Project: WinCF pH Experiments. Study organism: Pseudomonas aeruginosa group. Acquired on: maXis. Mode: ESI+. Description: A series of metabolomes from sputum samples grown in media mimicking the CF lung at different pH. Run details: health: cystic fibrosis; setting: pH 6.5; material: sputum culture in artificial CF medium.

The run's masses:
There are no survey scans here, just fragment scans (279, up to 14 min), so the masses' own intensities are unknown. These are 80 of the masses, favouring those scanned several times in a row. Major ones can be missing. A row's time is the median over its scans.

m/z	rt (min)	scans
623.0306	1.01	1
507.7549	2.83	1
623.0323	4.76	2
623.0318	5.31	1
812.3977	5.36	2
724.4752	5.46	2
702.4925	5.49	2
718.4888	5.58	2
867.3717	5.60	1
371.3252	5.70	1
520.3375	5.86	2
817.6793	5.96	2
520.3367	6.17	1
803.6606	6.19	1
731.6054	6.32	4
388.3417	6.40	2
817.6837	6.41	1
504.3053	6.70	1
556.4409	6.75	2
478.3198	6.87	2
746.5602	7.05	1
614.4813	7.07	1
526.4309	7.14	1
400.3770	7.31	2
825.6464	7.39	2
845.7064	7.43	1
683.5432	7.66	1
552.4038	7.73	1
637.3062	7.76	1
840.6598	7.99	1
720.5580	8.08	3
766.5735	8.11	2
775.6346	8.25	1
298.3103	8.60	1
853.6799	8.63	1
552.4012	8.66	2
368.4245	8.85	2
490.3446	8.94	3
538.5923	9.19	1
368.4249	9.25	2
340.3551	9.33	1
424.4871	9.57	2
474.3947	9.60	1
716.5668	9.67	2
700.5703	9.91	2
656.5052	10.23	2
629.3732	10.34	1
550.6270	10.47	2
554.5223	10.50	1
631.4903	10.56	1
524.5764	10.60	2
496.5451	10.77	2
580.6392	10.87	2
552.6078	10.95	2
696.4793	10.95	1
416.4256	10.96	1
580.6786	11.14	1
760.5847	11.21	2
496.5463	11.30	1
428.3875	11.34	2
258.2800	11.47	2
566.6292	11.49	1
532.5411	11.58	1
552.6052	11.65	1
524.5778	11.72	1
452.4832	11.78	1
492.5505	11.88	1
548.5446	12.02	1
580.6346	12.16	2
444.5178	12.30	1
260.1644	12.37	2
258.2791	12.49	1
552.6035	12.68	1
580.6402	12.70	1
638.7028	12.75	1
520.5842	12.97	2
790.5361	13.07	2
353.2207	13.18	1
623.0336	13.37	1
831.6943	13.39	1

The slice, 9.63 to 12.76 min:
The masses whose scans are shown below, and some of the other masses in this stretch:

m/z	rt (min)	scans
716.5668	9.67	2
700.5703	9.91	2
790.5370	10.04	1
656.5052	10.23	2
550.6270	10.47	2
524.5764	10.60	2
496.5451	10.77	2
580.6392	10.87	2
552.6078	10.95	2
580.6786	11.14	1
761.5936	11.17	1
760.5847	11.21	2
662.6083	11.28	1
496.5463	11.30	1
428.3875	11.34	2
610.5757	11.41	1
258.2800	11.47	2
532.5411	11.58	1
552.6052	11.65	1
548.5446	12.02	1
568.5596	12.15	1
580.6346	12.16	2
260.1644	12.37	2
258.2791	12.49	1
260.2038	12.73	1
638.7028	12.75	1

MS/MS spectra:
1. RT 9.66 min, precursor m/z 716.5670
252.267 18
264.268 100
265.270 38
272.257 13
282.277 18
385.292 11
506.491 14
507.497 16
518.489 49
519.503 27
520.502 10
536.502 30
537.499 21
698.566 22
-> C40H78NO9+; most likely C40H77NO9 as [M+H]+. No structure assigned. Likely class: Sphingolipids.
Peak formulas, by exact mass: m/z 252.267 C17H34N+; m/z 264.268 C18H34N+; m/z 272.257 C16H34NO2+; m/z 282.277 C18H36NO+; m/z 506.491 C33H64NO2+; m/z 520.502 C38H64+•; m/z 536.502 C34H66NO3+; m/z 537.499 C38H65O+

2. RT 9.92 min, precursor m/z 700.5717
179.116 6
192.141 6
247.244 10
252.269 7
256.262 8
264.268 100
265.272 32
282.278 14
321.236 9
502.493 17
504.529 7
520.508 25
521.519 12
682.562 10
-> Level 3: HexCer 18:1;O2/16:0 | C40H77NO8 | [M+H]+. Double-bond positions are not determined.
Peak formulas, by exact mass: m/z 252.269 C17H34N+; m/z 256.262 C16H34NO+; m/z 264.268 C18H34N+; m/z 282.278 C18H36NO+; m/z 520.508 C34H66NO2+; m/z 682.562 C40H76NO7+ (loss of H2O)

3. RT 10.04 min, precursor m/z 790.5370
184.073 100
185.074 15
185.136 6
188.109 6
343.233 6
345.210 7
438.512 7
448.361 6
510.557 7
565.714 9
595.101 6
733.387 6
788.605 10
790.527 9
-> Tentative composition C45H77NO8P+. Likely class: Glycerophospholipids.
Peak formulas, by exact mass: m/z 184.073 C5H15NO4P+

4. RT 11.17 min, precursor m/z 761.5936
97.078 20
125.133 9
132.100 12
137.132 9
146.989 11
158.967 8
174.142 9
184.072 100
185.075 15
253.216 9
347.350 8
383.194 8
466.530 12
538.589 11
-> Fragments with one fitting formula: 137.132 C10H17+, 125.133 C9H17+. Formula: undetermined. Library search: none.

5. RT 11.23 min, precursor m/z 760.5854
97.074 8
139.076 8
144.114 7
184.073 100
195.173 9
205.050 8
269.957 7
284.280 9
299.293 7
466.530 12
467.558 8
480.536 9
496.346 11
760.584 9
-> Lipid: PC 34:1 (C42H82NO8P, [M+H]+). Sum composition; the individual chains are not resolved.
Peak formulas, by exact mass: m/z 139.076 C8H11O2+; m/z 184.073 C5H15NO4P+; m/z 205.050 C11H9O4+; m/z 299.293 C19H39O2+; m/z 760.584 C42H83NO8P+ (precursor)

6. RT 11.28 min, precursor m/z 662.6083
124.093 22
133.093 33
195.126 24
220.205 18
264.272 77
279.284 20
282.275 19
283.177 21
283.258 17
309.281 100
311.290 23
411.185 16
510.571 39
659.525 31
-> Tentative composition C42H80NO4+. Some main peaks are unassigned, so the spectrum may be mixed.

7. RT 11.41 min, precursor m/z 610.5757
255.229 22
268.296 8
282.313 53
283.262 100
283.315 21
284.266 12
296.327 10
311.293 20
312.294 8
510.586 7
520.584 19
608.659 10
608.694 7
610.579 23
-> Tentative composition C38H76NO4+.
Structure candidates for C38H76NO4 [M]+, most likely first: bis(2-hexadecanoyloxyethyl)-dimethylazanium, CCCCCCCCCCCCCCCC(=O)OCC[N+](C)(C)CCOC(=O)CCCCCCCCCCCCCCC (0.18); not listed (0.82)
Peak formulas, by exact mass: m/z 282.313 C19H40N+; m/z 283.262 C18H35O2+; m/z 311.293 C20H39O2+; m/z 520.584 C36H74N+ (loss of C2H2O4); m/z 610.579 C38H76NO4+ (precursor)

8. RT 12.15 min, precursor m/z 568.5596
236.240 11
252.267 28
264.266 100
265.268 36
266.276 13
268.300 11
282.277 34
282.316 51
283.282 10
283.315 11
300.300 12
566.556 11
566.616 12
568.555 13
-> Tentative composition C36H72NO3+. The selected precursor is its M+2 isotope peak.

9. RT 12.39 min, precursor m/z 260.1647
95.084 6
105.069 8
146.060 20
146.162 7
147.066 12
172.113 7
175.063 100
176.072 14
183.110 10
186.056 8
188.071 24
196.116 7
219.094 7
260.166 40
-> C16H22NO2+; most likely C16H21NO2 as [M+H]+. No structure assigned. Likely class: Quinolines and derivatives.
Structure candidates for C16H21NO2 [M+H]+, most likely first: 2-heptyl-3-hydroxy-4(1H)-Quinolone, CCCCCCCc1nc2ccccc2c(O)c1O (0.21); not listed (0.79)
Peak formulas, by exact mass: m/z 105.069 C8H9+; m/z 146.060 C9H8NO+; m/z 175.063 C10H9NO2+•; m/z 176.072 C10H10NO2+ (loss of C6H12); m/z 188.071 C11H10NO2+ (loss of C5H12); m/z 260.166 C16H22NO2+ (precursor)

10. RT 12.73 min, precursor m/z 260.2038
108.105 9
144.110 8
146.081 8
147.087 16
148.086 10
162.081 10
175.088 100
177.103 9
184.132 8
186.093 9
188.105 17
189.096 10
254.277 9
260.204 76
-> Formula: undetermined. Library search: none.

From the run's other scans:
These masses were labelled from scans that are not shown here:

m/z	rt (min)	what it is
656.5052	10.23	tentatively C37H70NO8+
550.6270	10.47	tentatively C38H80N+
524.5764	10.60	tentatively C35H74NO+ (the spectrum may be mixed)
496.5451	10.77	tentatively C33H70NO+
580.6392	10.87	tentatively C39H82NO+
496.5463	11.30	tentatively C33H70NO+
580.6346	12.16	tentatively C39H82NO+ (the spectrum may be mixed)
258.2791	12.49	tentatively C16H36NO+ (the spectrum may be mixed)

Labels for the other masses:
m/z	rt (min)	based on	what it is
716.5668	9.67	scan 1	probably C40H77NO9 [M+H]+
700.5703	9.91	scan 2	HexCer 18:1;O2/16:0, C40H77NO8 [M+H]+
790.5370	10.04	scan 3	tentatively C45H77NO8P+
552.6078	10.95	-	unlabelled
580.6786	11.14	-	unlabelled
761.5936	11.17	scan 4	unlabelled
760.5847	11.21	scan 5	PC 34:1, C42H82NO8P [M+H]+
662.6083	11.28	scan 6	tentatively C42H80NO4+ (the spectrum may be mixed)
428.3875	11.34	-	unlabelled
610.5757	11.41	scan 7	tentatively C38H76NO4+
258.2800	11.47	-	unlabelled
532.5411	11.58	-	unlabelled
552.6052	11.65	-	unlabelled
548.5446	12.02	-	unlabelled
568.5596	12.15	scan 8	perhaps an isotope peak of C36H72NO3+
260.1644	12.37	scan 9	probably C16H21NO2 [M+H]+
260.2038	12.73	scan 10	unlabelled
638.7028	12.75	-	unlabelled